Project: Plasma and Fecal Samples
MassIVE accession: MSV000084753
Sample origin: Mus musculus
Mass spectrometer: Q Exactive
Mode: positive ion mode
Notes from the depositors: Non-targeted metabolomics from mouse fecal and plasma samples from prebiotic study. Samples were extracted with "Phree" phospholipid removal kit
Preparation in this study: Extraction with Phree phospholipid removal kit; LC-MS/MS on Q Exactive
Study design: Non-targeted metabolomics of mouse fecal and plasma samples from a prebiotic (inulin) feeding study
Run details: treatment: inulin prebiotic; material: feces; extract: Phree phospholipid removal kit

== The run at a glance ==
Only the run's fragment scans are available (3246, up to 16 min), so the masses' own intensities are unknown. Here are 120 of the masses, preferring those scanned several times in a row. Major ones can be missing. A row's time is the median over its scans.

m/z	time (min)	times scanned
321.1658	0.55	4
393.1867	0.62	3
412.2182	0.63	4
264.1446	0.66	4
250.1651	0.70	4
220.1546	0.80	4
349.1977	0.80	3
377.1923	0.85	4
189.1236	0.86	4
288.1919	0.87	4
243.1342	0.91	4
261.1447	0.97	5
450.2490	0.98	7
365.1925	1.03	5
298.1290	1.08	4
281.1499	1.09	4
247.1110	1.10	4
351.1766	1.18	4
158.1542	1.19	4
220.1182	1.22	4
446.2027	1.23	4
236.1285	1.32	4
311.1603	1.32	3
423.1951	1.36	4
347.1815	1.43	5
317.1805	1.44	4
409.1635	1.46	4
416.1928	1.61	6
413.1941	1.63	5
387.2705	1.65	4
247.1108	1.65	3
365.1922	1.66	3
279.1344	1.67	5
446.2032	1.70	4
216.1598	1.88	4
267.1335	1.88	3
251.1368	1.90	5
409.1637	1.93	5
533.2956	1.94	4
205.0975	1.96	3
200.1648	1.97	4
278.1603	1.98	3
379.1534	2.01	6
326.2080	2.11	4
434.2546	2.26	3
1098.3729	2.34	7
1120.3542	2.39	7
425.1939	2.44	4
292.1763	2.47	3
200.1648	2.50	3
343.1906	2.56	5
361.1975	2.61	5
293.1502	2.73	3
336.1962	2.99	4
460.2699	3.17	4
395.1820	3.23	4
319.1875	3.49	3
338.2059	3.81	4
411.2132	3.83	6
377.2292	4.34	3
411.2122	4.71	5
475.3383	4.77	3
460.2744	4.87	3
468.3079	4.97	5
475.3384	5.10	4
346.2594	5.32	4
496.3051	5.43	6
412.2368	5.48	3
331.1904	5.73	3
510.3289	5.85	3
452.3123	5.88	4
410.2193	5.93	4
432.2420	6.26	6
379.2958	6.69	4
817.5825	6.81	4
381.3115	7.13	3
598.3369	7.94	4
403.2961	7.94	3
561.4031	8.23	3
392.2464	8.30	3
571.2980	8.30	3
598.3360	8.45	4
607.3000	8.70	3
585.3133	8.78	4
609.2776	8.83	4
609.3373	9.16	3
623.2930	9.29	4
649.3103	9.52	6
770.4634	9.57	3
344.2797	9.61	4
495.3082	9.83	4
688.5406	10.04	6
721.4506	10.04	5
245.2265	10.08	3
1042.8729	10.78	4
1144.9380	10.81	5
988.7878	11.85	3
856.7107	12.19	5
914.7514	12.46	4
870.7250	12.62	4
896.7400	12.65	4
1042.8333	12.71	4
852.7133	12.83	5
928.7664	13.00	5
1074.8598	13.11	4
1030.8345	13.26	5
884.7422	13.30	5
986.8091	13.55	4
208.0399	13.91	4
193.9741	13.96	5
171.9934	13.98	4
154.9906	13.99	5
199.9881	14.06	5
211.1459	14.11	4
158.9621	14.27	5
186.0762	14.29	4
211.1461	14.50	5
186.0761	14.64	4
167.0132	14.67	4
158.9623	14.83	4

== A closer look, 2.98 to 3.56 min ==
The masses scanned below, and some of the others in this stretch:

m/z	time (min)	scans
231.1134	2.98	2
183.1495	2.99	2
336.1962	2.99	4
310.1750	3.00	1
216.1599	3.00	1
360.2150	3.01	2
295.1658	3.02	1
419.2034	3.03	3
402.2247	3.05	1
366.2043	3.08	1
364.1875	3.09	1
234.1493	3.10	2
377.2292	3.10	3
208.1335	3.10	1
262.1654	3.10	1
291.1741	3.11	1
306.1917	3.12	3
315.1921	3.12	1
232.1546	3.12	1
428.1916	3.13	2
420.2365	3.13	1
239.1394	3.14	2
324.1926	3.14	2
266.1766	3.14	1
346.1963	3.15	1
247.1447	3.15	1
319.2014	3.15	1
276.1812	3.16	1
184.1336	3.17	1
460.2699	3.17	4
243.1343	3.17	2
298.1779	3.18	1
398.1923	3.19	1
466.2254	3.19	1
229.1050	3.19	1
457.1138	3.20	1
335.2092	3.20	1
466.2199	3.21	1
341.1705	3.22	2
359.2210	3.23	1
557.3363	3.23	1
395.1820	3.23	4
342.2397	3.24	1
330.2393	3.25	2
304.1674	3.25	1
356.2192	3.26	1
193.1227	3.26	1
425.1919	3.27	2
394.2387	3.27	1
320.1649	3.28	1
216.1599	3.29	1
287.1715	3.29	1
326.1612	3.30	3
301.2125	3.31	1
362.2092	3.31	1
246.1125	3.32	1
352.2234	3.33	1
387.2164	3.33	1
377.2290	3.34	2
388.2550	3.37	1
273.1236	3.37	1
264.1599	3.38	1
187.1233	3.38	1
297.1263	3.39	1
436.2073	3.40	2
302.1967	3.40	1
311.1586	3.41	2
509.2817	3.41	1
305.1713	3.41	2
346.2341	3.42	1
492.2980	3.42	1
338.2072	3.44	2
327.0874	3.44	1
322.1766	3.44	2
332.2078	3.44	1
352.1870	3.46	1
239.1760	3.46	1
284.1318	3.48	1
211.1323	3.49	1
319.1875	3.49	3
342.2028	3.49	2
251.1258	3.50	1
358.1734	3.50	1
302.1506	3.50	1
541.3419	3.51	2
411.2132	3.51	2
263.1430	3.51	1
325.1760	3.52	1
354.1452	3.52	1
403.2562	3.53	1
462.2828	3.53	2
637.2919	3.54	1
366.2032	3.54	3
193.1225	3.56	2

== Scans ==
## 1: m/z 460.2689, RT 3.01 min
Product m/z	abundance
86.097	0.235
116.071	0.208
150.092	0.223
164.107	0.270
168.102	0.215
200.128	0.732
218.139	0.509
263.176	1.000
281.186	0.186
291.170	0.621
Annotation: Tentative composition C26H38NO6+. This spectrum alone may not be enough to confirm it.
Ranked candidates:
- CC(=O)OC(C)C=CC(=O)NC1CC(C)C(CC=C(C)C=CC2OCCC3(CO3)C2O)OC1C as [M+H-H2O]+ (0.10)
- Spliceostatin E, CC(=O)OC(C)C=CC(=O)NC1CC(C)C(CC=C(C)C=CC2CC(C)=CC(=O)O2)OC1C as [M+H]+ (0.06)
- something else (0.84)
Annotated peaks:
- 218.139 = C10H20NO4+
- 200.128 = C10H18NO3+
- 168.102 = C9H14NO2+
- 164.107 = C10H14NO+
- 150.092 = C9H12NO+
- 116.071 = C5H10NO2+
- 86.097 = C5H12N+

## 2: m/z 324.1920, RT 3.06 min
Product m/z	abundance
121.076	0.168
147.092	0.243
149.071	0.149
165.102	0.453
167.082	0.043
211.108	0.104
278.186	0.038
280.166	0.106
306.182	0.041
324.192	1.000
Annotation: Ion C16H26N3O4+, likely [M+H]+ of C16H25N3O4; structure open. Likely class: Carboxylic acids and derivatives.
Annotated peaks:
- 324.192 = C16H26N3O4+ (precursor)
- 306.182 = C16H24N3O3+ (loss of H2O)
- 280.166 = C14H22N3O3+ (loss of C2H4O)
- 278.186 = C15H24N3O2+ (loss of CH2O2)
- 211.108 = C10H15N2O3+ (loss of C6H11NO)
- 167.082 = C8H11N2O2+ (loss of C8H15NO2)
- 165.102 = C9H13N2O+ (loss of C7H13NO3)
- 149.071 = C8H9N2O+ (loss of C8H17NO3)
- 147.092 = C9H11N2+ (loss of C7H15NO4)
- 121.076 = C7H9N2+

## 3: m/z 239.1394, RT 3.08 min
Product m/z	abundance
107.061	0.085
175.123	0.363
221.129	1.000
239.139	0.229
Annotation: Ion C12H19N2O3+, likely [M+H]+ of C12H18N2O3; structure open. Likely class: Carboxylic acids and derivatives.
Annotated peaks:
- 239.139 = C12H19N2O3+ (precursor)
- 221.129 = C12H17N2O2+ (loss of H2O)
- 175.123 = C11H15N2+ (loss of CH2O2 + H2O)
- 107.061 = C6H7N2+ (loss of C6H12O3)

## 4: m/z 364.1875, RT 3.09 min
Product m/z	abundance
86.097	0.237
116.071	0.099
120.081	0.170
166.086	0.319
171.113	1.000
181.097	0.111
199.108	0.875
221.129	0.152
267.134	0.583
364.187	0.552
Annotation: Ion C18H26N3O5+, likely [M+H]+ of C18H25N3O5; structure open.
Ranked candidates for C18H25N3O5 [M+H]+:
- Pro-Thr-Phe, CC(O)C(NC(=O)C1CCCN1)C(=O)NC(Cc1ccccc1)C(=O)O (0.52)
- something else (0.48)
Annotated peaks:
- 364.187 = C18H26N3O5+ (precursor)
- 267.134 = C13H19N2O4+ (loss of C5H7NO)
- 221.129 = C12H17N2O2+ (loss of C6H9NO3)
- 199.108 = C9H15N2O3+ (loss of C9H11NO2)
- 181.097 = C9H13N2O2+ (loss of C9H13NO3)
- 171.113 = C8H15N2O2+ (loss of C10H11NO3)
- 166.086 = C9H12NO2+ (loss of C9H14N2O3)
- 120.081 = C8H10N+
- 116.071 = C5H10NO2+
- 86.097 = C5H12N+

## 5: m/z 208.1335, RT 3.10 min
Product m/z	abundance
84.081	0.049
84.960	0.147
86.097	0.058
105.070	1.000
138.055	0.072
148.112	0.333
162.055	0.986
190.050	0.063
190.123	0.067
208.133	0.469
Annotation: Tentative composition C12H18NO2+.
Annotated peaks:
- 208.133 = C12H18NO2+ (precursor)
- 190.123 = C12H16NO+ (loss of H2O)
- 148.112 = C10H14N+ (loss of C2H4O2)
- 138.055 = C7H8NO2+ (loss of C5H10)
- 105.070 = C8H9+ (loss of C4H9NO2)
- 86.097 = C5H12N+ (loss of C7H6O2)
- 84.081 = C5H10N+ (loss of C7H8O2)

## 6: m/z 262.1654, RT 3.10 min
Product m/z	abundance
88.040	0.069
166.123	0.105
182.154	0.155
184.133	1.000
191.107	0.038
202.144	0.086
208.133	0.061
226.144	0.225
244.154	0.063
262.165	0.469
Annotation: The ion is C12H24NO5+.
Annotated peaks:
- 262.165 = C12H24NO5+ (precursor)
- 244.154 = C12H22NO4+ (loss of H2O)
- 226.144 = C12H20NO3+ (loss of 2 H2O)
- 208.133 = C12H18NO2+ (loss of 3 H2O)
- 202.144 = C10H20NO3+ (loss of C2H4O2)
- 184.133 = C10H18NO2+ (loss of C2H6O3)
- 182.154 = C11H20NO+ (loss of CH4O4)
- 166.123 = C10H16NO+
- 88.040 = C3H6NO2+ (loss of C9H18O3)

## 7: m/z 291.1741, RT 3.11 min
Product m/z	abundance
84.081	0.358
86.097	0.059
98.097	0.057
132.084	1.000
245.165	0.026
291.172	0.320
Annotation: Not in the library, but it fragments like Met-Leu (CSCCC(N)C(=O)NC(CC(C)C)C(=O)O) offset by +28.0313 = +C2H4. Formula C13H26N2O3S, [M+H]+. Treat the relationship as a lead only.
Annotated peaks:
- 291.172 = C13H27N2O3S+ (precursor)
- 132.084 = C6H14NS+ (loss of C7H13NO3)
- 98.097 = C6H12N+ (loss of C7H15NO3S)
- 86.097 = C5H12N+
- 84.081 = C5H10N+

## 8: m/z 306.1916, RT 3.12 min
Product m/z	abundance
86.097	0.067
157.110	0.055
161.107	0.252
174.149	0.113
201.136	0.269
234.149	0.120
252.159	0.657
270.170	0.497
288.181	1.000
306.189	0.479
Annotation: Ion C14H28NO6+, likely [M+H]+ of C14H27NO6; structure open.
Annotated peaks:
- 306.189 = C14H28NO6+ (precursor)
- 288.181 = C14H26NO5+ (loss of H2O)
- 270.170 = C14H24NO4+ (loss of 2 H2O)
- 252.159 = C14H22NO3+ (loss of 3 H2O)
- 234.149 = C14H20NO2+
- 174.149 = C9H20NO2+ (loss of C5H8O4)
- 86.097 = C5H12N+

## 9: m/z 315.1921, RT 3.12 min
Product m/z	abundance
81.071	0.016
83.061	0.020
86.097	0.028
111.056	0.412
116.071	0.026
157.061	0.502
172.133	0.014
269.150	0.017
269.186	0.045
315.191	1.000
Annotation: Tentative composition C15H27N2O5+. This scan alone may not settle the call.
Annotated peaks:
- 315.191 = C15H27N2O5+ (precursor)
- 269.186 = C14H25N2O3+ (loss of CH2O2)
- 157.061 = C6H9N2O3+ (loss of C9H18O2)
- 116.071 = C5H10NO2+ (loss of C10H17NO3)
- 111.056 = C5H7N2O+
- 86.097 = C5H12N+
- 83.061 = C4H7N2+

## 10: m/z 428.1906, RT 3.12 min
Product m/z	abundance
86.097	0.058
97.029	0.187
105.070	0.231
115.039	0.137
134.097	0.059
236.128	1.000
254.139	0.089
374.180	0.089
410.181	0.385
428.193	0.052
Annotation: Losses from the precursor: H2O to 410.181. Fragments with one fitting formula: 134.097 C9H12N+, 115.039 C5H7O3+, 105.070 C8H9+, 97.029 C5H5O2+, 86.097 C5H12N+.

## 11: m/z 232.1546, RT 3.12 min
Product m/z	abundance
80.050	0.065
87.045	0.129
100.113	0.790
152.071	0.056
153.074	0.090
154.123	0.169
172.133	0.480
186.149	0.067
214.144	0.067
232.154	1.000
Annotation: The ion is C11H22NO4+. Likely class: Carboxylic acids and derivatives.
Annotated peaks:
- 232.154 = C11H22NO4+ (precursor)
- 214.144 = C11H20NO3+ (loss of H2O)
- 186.149 = C10H20NO2+ (loss of CH2O2)
- 172.133 = C9H18NO2+ (loss of C2H4O2)
- 154.123 = C9H16NO+ (loss of C2H6O3)
- 152.071 = C8H10NO2+
- 100.113 = C6H14N+ (loss of C5H8O4)
- 87.045 = C4H7O2+ (loss of C7H15NO2)
- 80.050 = C5H6N+

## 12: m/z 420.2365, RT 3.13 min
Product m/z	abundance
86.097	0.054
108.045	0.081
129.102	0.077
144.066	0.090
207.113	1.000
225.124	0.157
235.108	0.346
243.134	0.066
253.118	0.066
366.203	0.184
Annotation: Fragments with one fitting formula: 144.066 C6H10NO3+, 129.102 C6H13N2O+, 108.045 C6H6NO+, 86.097 C5H12N+.

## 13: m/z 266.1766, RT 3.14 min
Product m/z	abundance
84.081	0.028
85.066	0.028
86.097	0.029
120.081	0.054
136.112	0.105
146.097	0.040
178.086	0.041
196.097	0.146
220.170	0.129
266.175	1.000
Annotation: Fragments with one fitting formula: 146.097 C10H12N+, 136.112 C9H14N+, 120.081 C8H10N+, 86.097 C5H12N+, 85.066 C5H9O+, 84.081 C5H10N+.

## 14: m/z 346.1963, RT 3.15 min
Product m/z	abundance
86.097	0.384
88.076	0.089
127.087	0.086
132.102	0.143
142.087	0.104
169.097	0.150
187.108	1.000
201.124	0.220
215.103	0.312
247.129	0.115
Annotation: Ion C15H28N3O6+, likely [M+H]+ of C15H27N3O6; structure open. Likely class: Polypeptides.
Ranked candidates for C15H27N3O6 [M+H]+:
- Val-Asp-Ile, CCC(C)C(NC(=O)C(CC(=O)O)NC(=O)C(N)C(C)C)C(=O)O (0.06)
- Asp-Val-Ile, CCC(C)C(NC(=O)C(NC(=O)C(N)CC(=O)O)C(C)C)C(=O)O (0.04)
- Leu-Asp-Val, CC(C)CC(N)C(=O)NC(CC(=O)O)C(=O)NC(C(=O)O)C(C)C (0.04)
- Val-Asp-Leu, CC(C)CC(NC(=O)C(CC(=O)O)NC(=O)C(N)C(C)C)C(=O)O (0.03)
- Asp-Val-Leu, CC(C)CC(NC(=O)C(NC(=O)C(N)CC(=O)O)C(C)C)C(=O)O (0.03)
- something else (0.80)
Annotated peaks:
- 247.129 = C10H19N2O5+ (loss of C5H9NO)
- 215.103 = C9H15N2O4+ (loss of C6H13NO2)
- 201.124 = C9H17N2O3+ (loss of C6H11NO3)
- 187.108 = C8H15N2O3+ (loss of C7H13NO3)
- 169.097 = C8H13N2O2+ (loss of C7H15NO4)
- 142.087 = C7H12NO2+
- 132.102 = C6H14NO2+
- 127.087 = C6H11N2O+
- 88.076 = C4H10NO+
- 86.097 = C5H12N+

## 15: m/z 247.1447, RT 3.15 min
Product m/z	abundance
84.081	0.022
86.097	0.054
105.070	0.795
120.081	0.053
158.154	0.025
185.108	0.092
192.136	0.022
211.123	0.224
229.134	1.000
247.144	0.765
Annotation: Tentative composition C14H19N2O2+.
Annotated peaks:
- 247.144 = C14H19N2O2+ (precursor)
- 229.134 = C14H17N2O+ (loss of H2O)
- 211.123 = C14H15N2+ (loss of 2 H2O)
- 185.108 = C12H13N2+ (loss of C2H6O2)
- 120.081 = C8H10N+ (loss of C6H9NO2)
- 105.070 = C8H9+ (loss of C6H10N2O2)
- 86.097 = C5H12N+ (loss of C9H7NO2)

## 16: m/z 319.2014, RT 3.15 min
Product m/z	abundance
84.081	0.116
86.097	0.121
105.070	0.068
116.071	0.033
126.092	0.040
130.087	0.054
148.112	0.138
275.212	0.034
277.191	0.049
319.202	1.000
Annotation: Ion C18H27N2O3+, likely [M+H]+ of C18H26N2O3; structure open.
Annotated peaks:
- 319.202 = C18H27N2O3+ (precursor)
- 277.191 = C16H25N2O2+ (loss of C2H2O)
- 275.212 = C17H27N2O+ (loss of CO2)
- 148.112 = C10H14N+ (loss of C8H13NO3)
- 130.087 = C6H12NO2+ (loss of C12H15NO)
- 126.092 = C7H12NO+ (loss of C11H15NO2)
- 116.071 = C5H10NO2+
- 105.070 = C8H9+
- 86.097 = C5H12N+
- 84.081 = C5H10N+

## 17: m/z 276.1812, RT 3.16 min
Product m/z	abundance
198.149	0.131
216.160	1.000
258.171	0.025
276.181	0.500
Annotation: Ion C13H26NO5+, likely [M+H]+ of C13H25NO5; structure open.
Annotated peaks:
- 276.181 = C13H26NO5+ (precursor)
- 216.160 = C11H22NO3+ (loss of C2H4O2)
- 198.149 = C11H20NO2+ (loss of C2H6O3)

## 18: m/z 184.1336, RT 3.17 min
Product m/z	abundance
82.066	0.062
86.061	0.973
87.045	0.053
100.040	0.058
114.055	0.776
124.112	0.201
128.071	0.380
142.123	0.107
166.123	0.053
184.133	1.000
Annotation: The ion is C10H18NO2+.
Annotated peaks:
- 184.133 = C10H18NO2+ (precursor)
- 166.123 = C10H16NO+ (loss of H2O)
- 142.123 = C8H16NO+ (loss of C2H2O)
- 128.071 = C6H10NO2+ (loss of C4H8)
- 124.112 = C8H14N+ (loss of C2H4O2)
- 114.055 = C5H8NO2+ (loss of C5H10)
- 100.040 = C4H6NO2+ (loss of C6H12)
- 87.045 = C4H7O2+ (loss of C6H11N)
- 86.061 = C4H8NO+ (loss of C6H10O)
- 82.066 = C5H8N+ (loss of C5H10O2)

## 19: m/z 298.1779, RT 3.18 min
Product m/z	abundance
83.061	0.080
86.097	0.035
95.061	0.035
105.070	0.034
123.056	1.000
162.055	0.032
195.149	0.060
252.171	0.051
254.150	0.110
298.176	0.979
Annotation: Ion C14H24N3O4+, likely [M+H]+ of C14H23N3O4; structure open.
Annotated peaks:
- 298.176 = C14H24N3O4+ (precursor)
- 254.150 = C12H20N3O3+ (loss of C2H4O)
- 252.171 = C13H22N3O2+ (loss of CH2O2)
- 195.149 = C11H19N2O+ (loss of C3H5NO3)
- 123.056 = C6H7N2O+ (loss of C8H17NO3)
- 83.061 = C4H7N2+

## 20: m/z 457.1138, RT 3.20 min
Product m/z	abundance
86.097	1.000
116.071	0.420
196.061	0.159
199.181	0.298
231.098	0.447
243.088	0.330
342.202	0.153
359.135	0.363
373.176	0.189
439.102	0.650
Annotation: [M+H]+ of C17H21N4O9P; a weak lead is flavin mononucleotide, Cc1cc2nc3c(O)nc(=O)nc-3n(CC(O)C(O)C(O)COP(=O)(O)O)c2cc1C or something close to it.
Ranked candidates for C17H21N4O9P [M+H]+:
- flavin mononucleotide, Cc1cc2nc3c(O)nc(=O)nc-3n(CC(O)C(O)C(O)COP(=O)(O)O)c2cc1C (0.35)
- Cc1cc2nc3c(=O)[nH]c(=O)nc-3n(CC(O)C(OP(=O)(O)O)C(O)CO)c2cc1C (0.08)
- Cc1ccc2c(nc3c(=O)[nH]c(=O)nc-3n2CC(O)C(O)C(O)COP(=O)(O)O)c1C (0.04)
- Cc1cc2nc3c(=O)[nH]c(=O)nc-3n(CC(O)C(O)C(CO)OP(=O)(O)O)c2cc1C (0.04)
- something else (0.49)
Annotated peaks:
- 439.102 = C17H20N4O8P+ (loss of H2O)
- 359.135 = C17H19N4O5+ (loss of H3PO4)
- 231.098 = C9H15N2O5+
- 196.061 = C9H10NO4+
- 116.071 = C5H10NO2+
- 86.097 = C5H12N+

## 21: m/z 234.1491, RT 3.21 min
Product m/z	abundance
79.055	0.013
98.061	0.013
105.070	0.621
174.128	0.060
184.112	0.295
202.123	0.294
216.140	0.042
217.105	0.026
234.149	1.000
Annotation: The ion is C14H20NO2+.
Annotated peaks:
- 234.149 = C14H20NO2+ (precursor)
- 216.140 = C14H18NO+ (loss of H2O)
- 202.123 = C13H16NO+ (loss of CH4O)
- 184.112 = C13H14N+
- 174.128 = C12H16N+ (loss of C2H4O2)
- 105.070 = C8H9+ (loss of C6H11NO2)

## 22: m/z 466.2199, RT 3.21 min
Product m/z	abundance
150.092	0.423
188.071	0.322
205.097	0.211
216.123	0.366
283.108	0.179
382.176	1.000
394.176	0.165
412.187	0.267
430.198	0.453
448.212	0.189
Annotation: Ion C22H32N3O8+, likely [M+H]+ of C22H31N3O8; structure open. Likely class: Carboxylic acids and derivatives.
Ranked candidates for C22H31N3O8 [M+H]+:
- CC(C)C(NCC(=O)C(O)C(O)C(O)CO)C(=O)NC(Cc1c[nH]c2ccccc12)C(=O)O (in silico) (0.08)
- CC(C)C(NCC1(O)OC(CO)C(O)C1O)C(=O)NC(Cc1c[nH]c2ccccc12)C(=O)O (in silico) (0.05)
- something else (0.87)
Annotated peaks:
- 430.198 = C22H28N3O6+ (loss of 2 H2O)
- 412.187 = C22H26N3O5+ (loss of 3 H2O)
- 394.176 = C22H24N3O4+
- 382.176 = C21H24N3O4+
- 216.123 = C10H18NO4+
- 205.097 = C11H13N2O2+
- 188.071 = C11H10NO2+
- 150.092 = C9H12NO+

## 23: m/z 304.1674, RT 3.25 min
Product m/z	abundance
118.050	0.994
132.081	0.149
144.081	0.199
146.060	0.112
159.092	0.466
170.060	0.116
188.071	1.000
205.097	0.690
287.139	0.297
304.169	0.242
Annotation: The ion is C16H22N3O3+.
Annotated peaks:
- 304.169 = C16H22N3O3+ (precursor)
- 287.139 = C16H19N2O3+ (loss of NH3)
- 205.097 = C11H13N2O2+ (loss of C5H9NO)
- 188.071 = C11H10NO2+ (loss of C5H12N2O)
- 170.060 = C11H8NO+ (loss of C5H14N2O2)
- 159.092 = C10H11N2+ (loss of C6H11NO3)
- 146.060 = C9H8NO+ (loss of C7H14N2O2)
- 144.081 = C10H10N+ (loss of C6H12N2O3)
- 132.081 = C9H10N+ (loss of C7H12N2O3)
- 118.050 = C4H8NO3+ (loss of C12H14N2)

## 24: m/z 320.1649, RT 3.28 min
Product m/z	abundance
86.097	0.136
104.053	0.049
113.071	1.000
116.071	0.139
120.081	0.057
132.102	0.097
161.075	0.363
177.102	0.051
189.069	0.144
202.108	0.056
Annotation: Ion C13H26N3O4S+, likely [M+H]+ of C13H25N3O4S; structure open.
Ranked candidates for C13H25N3O4S [M+H]+:
- Gly-Met-Leu, CSCCC(NC(=O)CN)C(=O)NC(CC(C)C)C(=O)O (0.08)
- Gly-Met-Ile, CCC(C)C(NC(=O)C(CCSC)NC(=O)CN)C(=O)O (0.05)
- something else (0.87)
Annotated peaks:
- 202.108 = C9H16NO4+ (loss of C4H10N2S)
- 189.069 = C7H13N2O2S+ (loss of C6H13NO2)
- 177.102 = C10H13N2O+
- 161.075 = C6H13N2OS+ (loss of C7H13NO3)
- 132.102 = C6H14NO2+ (loss of C7H12N2O2S)
- 120.081 = C8H10N+
- 116.071 = C5H10NO2+
- 113.071 = C5H9N2O+
- 104.053 = C4H10NS+
- 86.097 = C5H12N+

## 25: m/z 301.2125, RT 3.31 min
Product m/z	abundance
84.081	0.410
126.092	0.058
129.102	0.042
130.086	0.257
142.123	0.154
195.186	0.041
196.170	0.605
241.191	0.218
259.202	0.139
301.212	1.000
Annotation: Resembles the [M+H]+ spectrum of a known compound (CCC=CCCCNCCCCC(NC(C)=O)C(=O)O, m/z 285.2173); the precursor differs by +O. Ion C15H29N2O4+, neutral C15H28N2O4. Suggests an extra oxygen (hydroxylated or oxidized form). The link is tentative.
Annotated peaks:
- 301.212 = C15H29N2O4+ (precursor)
- 259.202 = C13H27N2O3+ (loss of C2H2O)
- 241.191 = C13H25N2O2+ (loss of C2H4O2)
- 196.170 = C12H22NO+ (loss of C3H7NO3)
- 130.086 = C6H12NO2+ (loss of C9H17NO2)
- 129.102 = C6H13N2O+ (loss of C9H16O3)
- 126.092 = C7H12NO+ (loss of C8H17NO3)
- 84.081 = C5H10N+

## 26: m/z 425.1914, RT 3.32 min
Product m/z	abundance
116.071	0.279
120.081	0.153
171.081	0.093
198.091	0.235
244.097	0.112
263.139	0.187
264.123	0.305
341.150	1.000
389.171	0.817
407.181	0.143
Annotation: Ion C20H29N2O8+, likely [M+H]+ of C20H28N2O8; structure open.
Ranked candidates for C20H28N2O8 [M+H]+:
- O=C(CNC(Cc1ccccc1)C(=O)N1CCCC1C(=O)O)C(O)C(O)C(O)CO (in silico) (0.13)
- O=C(O)C1CCCN1C(=O)C(Cc1ccccc1)NCC1(O)OC(CO)C(O)C1O (in silico) (0.04)
- something else (0.83)
Annotated peaks:
- 407.181 = C20H27N2O7+ (loss of H2O)
- 389.171 = C20H25N2O6+ (loss of 2 H2O)
- 341.150 = C19H21N2O4+
- 264.123 = C14H18NO4+ (loss of C6H11NO4)
- 263.139 = C14H19N2O3+ (loss of C6H10O5)
- 244.097 = C14H14NO3+ (loss of C6H15NO5)
- 198.091 = C13H12NO+
- 171.081 = C12H11O+
- 120.081 = C8H10N+
- 116.071 = C5H10NO2+

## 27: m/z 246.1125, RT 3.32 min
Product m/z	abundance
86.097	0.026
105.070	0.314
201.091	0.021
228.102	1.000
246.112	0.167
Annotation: The ion is C14H16NO3+.
Annotated peaks:
- 246.112 = C14H16NO3+ (precursor)
- 228.102 = C14H14NO2+ (loss of H2O)
- 105.070 = C8H9+ (loss of C6H7NO3)

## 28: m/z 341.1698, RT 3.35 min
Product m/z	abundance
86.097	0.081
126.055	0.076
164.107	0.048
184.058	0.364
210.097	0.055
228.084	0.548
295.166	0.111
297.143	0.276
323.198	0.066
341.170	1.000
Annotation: Ion C14H26N2NaO6+, likely [M+Na]+ of C14H26N2O6; structure open.
Annotated peaks:
- 341.170 = C14H26N2NaO6+ (precursor)
- 297.143 = C12H22N2NaO5+ (loss of C2H4O)
- 228.084 = C8H15NNaO5+ (loss of C6H11NO)
- 210.097 = C7H16NO6+ (loss of C7H10NNa)
- 184.058 = C6H11NNaO4+ (loss of C8H15NO2)
- 164.107 = C10H14NO+
- 126.055 = C6H8NO2+
- 86.097 = C5H12N+

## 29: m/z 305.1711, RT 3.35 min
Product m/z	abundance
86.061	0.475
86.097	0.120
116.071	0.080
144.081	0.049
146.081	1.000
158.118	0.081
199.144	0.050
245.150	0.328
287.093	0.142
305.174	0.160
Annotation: Ion C13H25N2O6+, likely [M+H]+ of C13H24N2O6; structure open.
Annotated peaks:
- 305.174 = C13H25N2O6+ (precursor)
- 245.150 = C11H21N2O4+ (loss of C2H4O2)
- 199.144 = C10H19N2O2+ (loss of C3H6O4)
- 158.118 = C8H16NO2+ (loss of C5H9NO4)
- 146.081 = C6H12NO3+ (loss of C7H13NO3)
- 144.081 = C10H10N+
- 116.071 = C5H10NO2+ (loss of C8H15NO4)
- 86.097 = C5H12N+
- 86.061 = C4H8NO+

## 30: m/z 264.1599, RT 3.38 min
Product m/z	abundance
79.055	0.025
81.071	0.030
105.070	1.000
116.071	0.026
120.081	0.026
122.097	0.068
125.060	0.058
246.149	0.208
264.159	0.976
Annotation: The ion is C15H22NO3+.
Annotated peaks:
- 264.159 = C15H22NO3+ (precursor)
- 246.149 = C15H20NO2+ (loss of H2O)
- 125.060 = C7H9O2+ (loss of C8H13NO)
- 122.097 = C8H12N+ (loss of C7H10O3)
- 105.070 = C8H9+ (loss of C7H13NO3)

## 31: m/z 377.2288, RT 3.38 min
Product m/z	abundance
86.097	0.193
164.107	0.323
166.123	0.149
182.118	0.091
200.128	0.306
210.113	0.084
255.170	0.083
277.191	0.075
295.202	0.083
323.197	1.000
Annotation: Ion C17H33N2O7+, likely [M+H]+ of C17H32N2O7; structure open.
Annotated peaks:
- 323.197 = C17H27N2O4+ (loss of 3 H2O)
- 295.202 = C16H27N2O3+
- 277.191 = C16H25N2O2+
- 255.170 = C13H23N2O3+ (loss of C4H10O4)
- 200.128 = C10H18NO3+ (loss of C7H15NO4)
- 182.118 = C10H16NO2+ (loss of C7H17NO5)
- 166.123 = C10H16NO+
- 164.107 = C10H14NO+
- 86.097 = C5H12N+

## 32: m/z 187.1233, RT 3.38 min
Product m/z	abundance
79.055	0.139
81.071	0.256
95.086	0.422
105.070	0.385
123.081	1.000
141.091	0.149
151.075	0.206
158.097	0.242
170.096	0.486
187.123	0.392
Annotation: Tentative composition C12H15N2+. This spectrum alone may not be enough to confirm it.
Ranked candidates for C12H14N2 [M+H]+:
- Tetrahydroharman, CC1NCCc2c1[nH]c1ccccc21 (0.22)
- 1-methyl-2,3,4,5-tetrahydro-1H-pyrido[4,3-b]indole, CC1NCCc2[nH]c3ccccc3c21 (0.04)
- something else (0.74)
Annotated peaks:
- 187.123 = C12H15N2+ (precursor)
- 170.096 = C12H12N+ (loss of NH3)
- 158.097 = C11H12N+ (loss of CH3N)
- 105.070 = C8H9+ (loss of C4H6N2)
- 95.086 = C7H11+ (loss of C5H4N2)
- 81.071 = C6H9+ (loss of C6H6N2)
- 79.055 = C6H7+ (loss of C6H8N2)

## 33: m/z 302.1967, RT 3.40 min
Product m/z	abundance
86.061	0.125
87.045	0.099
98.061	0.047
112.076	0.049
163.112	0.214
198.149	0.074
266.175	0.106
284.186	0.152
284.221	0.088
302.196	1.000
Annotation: Ion C15H28NO5+, likely [M+H]+ of C15H27NO5; structure open. Likely class: Carboxylic acids and derivatives.
Annotated peaks:
- 302.196 = C15H28NO5+ (precursor)
- 284.186 = C15H26NO4+ (loss of H2O)
- 266.175 = C15H24NO3+ (loss of 2 H2O)
- 198.149 = C11H20NO2+ (loss of C4H8O3)
- 163.112 = C11H15O+
- 112.076 = C6H10NO+ (loss of C9H18O4)
- 98.061 = C5H8NO+
- 87.045 = C4H7O2+
- 86.061 = C4H8NO+

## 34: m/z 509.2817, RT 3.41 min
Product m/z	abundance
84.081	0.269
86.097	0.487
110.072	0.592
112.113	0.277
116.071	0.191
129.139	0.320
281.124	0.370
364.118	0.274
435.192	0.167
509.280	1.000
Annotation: Fragments with one fitting formula: 129.139 C7H17N2+, 116.071 C5H10NO2+, 112.113 C7H14N+, 86.097 C5H12N+, 84.081 C5H10N+.

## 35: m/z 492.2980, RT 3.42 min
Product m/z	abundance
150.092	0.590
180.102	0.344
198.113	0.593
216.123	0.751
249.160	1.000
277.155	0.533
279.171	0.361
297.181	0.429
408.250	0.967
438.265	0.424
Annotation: Fragments with one fitting formula: 150.092 C9H12NO+.

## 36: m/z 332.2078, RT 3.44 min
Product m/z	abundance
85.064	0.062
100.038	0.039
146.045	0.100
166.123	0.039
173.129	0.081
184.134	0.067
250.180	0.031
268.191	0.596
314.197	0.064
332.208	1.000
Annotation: Ion C16H30NO6+, likely [M+H]+ of C16H29NO6; structure open.
Annotated peaks:
- 332.208 = C16H30NO6+ (precursor)
- 314.197 = C16H28NO5+ (loss of H2O)
- 268.191 = C15H26NO3+ (loss of CH2O2 + H2O)
- 250.180 = C15H24NO2+
- 184.134 = C10H18NO2+ (loss of C6H12O4)
- 166.123 = C10H16NO+ (loss of C6H14O5)
- 146.045 = C5H8NO4+ (loss of C11H22O2)
- 85.064 = C5H9O+

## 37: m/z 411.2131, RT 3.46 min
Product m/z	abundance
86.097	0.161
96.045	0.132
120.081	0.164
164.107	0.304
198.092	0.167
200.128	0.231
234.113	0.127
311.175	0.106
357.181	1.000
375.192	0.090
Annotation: Ion C20H31N2O7+, likely [M+H]+ of C20H30N2O7; structure open.
Annotated peaks:
- 375.192 = C20H27N2O5+ (loss of 2 H2O)
- 357.181 = C20H25N2O4+ (loss of 3 H2O)
- 311.175 = C19H23N2O2+
- 234.113 = C13H16NO3+ (loss of C7H15NO4)
- 200.128 = C10H18NO3+
- 198.092 = C13H12NO+
- 164.107 = C10H14NO+
- 120.081 = C8H10N+
- 96.045 = C5H6NO+
- 86.097 = C5H12N+

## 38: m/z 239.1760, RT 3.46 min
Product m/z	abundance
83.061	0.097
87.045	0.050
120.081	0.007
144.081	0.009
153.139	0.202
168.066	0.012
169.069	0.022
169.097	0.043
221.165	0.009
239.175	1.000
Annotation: The ion is C13H23N2O2+.
Annotated peaks:
- 239.175 = C13H23N2O2+ (precursor)
- 221.165 = C13H21N2O+ (loss of H2O)
- 169.097 = C8H13N2O2+ (loss of C5H10)
- 153.139 = C9H17N2+ (loss of C4H6O2)
- 144.081 = C10H10N+
- 87.045 = C4H7O2+ (loss of C9H16N2)
- 83.061 = C4H7N2+ (loss of C9H16O2)

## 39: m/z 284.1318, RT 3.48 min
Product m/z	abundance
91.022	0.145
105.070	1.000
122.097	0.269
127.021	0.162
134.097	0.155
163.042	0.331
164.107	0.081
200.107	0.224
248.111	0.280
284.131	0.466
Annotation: Ion C14H22NO3S+, likely [M+H]+ of C14H21NO3S; structure open.
Annotated peaks:
- 284.131 = C14H22NO3S+ (precursor)
- 248.111 = C14H18NOS+ (loss of 2 H2O)
- 200.107 = C13H14NO+
- 164.107 = C10H14NO+ (loss of C4H8O2S)
- 163.042 = C6H11O3S+ (loss of C8H11N)
- 134.097 = C9H12N+ (loss of C5H10O3S)
- 127.021 = C6H7OS+ (loss of C8H15NO2)
- 122.097 = C8H12N+ (loss of C6H10O3S)
- 105.070 = C8H9+ (loss of C6H13NO3S)
- 91.022 = C3H7OS+ (loss of C11H15NO2)

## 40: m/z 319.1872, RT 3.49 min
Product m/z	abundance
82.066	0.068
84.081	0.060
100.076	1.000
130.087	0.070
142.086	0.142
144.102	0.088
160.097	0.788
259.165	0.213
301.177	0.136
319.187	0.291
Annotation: The ion is C14H27N2O6+. Likely class: Carboxylic acids and derivatives.
Annotated peaks:
- 319.187 = C14H27N2O6+ (precursor)
- 301.177 = C14H25N2O5+ (loss of H2O)
- 259.165 = C12H23N2O4+ (loss of C2H4O2)
- 160.097 = C7H14NO3+ (loss of C7H13NO3)
- 144.102 = C7H14NO2+ (loss of C7H13NO4)
- 142.086 = C7H12NO2+ (loss of C7H15NO4)
- 130.087 = C6H12NO2+ (loss of C8H15NO4)
- 100.076 = C5H10NO+
- 84.081 = C5H10N+
- 82.066 = C5H8N+

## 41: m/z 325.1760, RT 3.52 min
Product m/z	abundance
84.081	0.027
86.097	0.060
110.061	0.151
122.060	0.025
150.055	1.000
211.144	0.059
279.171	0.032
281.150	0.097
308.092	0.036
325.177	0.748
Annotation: Tentative composition C16H25N2O5+. Another ion of the same compound would help confirm this.
Annotated peaks:
- 325.177 = C16H25N2O5+ (precursor)
- 281.150 = C14H21N2O4+ (loss of C2H4O)
- 211.144 = C11H19N2O2+ (loss of C5H6O3)
- 150.055 = C8H8NO2+ (loss of C8H17NO3)
- 110.061 = C6H8NO+
- 86.097 = C5H12N+

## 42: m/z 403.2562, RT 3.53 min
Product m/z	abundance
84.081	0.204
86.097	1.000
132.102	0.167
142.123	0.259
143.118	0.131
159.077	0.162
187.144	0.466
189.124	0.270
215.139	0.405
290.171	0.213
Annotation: Ion C18H35N4O6+, likely [M+H]+ of C18H34N4O6; structure open. Likely class: Polypeptides.
Annotated peaks:
- 290.171 = C12H24N3O5+ (loss of C6H11NO)
- 215.139 = C10H19N2O3+ (loss of C8H16N2O3)
- 189.124 = C8H17N2O3+
- 187.144 = C9H19N2O2+
- 159.077 = C6H11N2O3+
- 143.118 = C7H15N2O+
- 142.123 = C8H16NO+
- 132.102 = C6H14NO2+
- 86.097 = C5H12N+
- 84.081 = C5H10N+

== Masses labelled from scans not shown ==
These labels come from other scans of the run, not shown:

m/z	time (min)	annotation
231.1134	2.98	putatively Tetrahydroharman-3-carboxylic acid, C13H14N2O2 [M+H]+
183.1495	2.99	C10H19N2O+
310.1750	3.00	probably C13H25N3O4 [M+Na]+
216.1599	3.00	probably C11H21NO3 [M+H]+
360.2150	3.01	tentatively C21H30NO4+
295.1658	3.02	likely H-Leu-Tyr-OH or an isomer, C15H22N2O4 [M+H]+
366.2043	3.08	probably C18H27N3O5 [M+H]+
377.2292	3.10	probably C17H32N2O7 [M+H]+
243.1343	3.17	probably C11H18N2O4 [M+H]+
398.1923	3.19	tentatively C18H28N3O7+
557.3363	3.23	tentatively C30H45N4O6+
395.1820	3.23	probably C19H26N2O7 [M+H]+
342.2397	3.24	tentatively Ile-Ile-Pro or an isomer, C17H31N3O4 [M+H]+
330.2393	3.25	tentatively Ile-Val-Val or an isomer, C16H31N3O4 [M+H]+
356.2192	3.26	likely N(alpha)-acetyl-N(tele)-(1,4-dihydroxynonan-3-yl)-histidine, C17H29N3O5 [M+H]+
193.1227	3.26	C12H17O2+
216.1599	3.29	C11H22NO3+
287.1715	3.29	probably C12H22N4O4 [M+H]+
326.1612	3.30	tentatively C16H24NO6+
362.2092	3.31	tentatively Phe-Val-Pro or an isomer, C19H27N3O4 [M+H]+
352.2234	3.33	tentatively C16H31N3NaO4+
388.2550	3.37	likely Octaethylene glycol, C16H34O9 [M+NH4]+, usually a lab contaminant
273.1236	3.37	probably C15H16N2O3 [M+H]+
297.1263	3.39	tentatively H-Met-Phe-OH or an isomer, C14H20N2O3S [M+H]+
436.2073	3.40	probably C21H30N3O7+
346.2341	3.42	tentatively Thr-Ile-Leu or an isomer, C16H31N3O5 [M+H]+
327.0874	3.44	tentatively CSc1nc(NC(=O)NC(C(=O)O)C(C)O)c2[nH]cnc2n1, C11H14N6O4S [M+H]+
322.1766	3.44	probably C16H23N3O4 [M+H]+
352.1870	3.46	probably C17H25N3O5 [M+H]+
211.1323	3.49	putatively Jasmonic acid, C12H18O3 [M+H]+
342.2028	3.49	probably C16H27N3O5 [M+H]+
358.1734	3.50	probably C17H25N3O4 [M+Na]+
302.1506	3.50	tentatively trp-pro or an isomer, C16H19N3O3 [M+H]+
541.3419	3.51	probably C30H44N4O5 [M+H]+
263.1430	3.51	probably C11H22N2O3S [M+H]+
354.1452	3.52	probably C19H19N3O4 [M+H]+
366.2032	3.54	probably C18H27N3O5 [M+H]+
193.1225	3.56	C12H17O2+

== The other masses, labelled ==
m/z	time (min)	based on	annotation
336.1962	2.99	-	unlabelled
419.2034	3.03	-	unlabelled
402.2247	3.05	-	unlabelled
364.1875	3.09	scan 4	probably C18H25N3O5 [M+H]+
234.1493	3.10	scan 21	C14H20NO2+
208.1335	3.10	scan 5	tentatively C12H18NO2+
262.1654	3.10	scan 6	C12H24NO5+
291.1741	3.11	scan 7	probably C13H26N2O3S [M+H]+
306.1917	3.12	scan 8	probably C14H27NO6 [M+H]+
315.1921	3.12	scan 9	tentatively C15H27N2O5+
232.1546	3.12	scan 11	C11H22NO4+
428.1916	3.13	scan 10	unlabelled
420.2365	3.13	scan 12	unlabelled
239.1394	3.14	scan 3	probably C12H18N2O3 [M+H]+
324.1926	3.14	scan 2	probably C16H25N3O4 [M+H]+
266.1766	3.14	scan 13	unlabelled
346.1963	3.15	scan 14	probably C15H27N3O6 [M+H]+
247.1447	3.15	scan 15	tentatively C14H19N2O2+
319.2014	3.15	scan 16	probably C18H26N2O3 [M+H]+
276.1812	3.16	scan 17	probably C13H25NO5 [M+H]+
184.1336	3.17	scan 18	C10H18NO2+
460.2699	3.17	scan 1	tentatively C26H38NO6+
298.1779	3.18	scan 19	probably C14H23N3O4 [M+H]+
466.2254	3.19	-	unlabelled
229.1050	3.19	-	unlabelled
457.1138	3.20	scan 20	tentatively flavin mononucleotide or an isomer, C17H21N4O9P [M+H]+
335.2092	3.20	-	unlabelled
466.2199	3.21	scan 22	probably C22H31N3O8 [M+H]+
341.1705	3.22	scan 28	probably C14H26N2O6 [M+Na]+
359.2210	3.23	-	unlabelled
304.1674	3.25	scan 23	C16H22N3O3+
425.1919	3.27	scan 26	probably C20H28N2O8 [M+H]+
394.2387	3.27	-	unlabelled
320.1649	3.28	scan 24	probably C13H25N3O4S [M+H]+
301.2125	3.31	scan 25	probably C15H28N2O4 [M+H]+
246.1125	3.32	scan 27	C14H16NO3+
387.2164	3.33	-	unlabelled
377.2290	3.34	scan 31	probably C17H32N2O7 [M+H]+
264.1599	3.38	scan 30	C15H22NO3+
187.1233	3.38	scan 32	tentatively C12H15N2+
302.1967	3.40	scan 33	probably C15H27NO5 [M+H]+
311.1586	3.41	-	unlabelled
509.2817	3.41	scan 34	unlabelled
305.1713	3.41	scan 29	probably C13H24N2O6 [M+H]+
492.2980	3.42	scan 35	unlabelled
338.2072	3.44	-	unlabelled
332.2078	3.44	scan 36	probably C16H29NO6 [M+H]+
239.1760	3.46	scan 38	C13H23N2O2+
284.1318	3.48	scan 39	probably C14H21NO3S [M+H]+
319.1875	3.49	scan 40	C14H27N2O6+
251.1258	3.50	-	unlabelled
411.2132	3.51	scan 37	probably C20H30N2O7 [M+H]+
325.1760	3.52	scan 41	tentatively C16H25N2O5+
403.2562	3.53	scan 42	probably C18H34N4O6 [M+H]+
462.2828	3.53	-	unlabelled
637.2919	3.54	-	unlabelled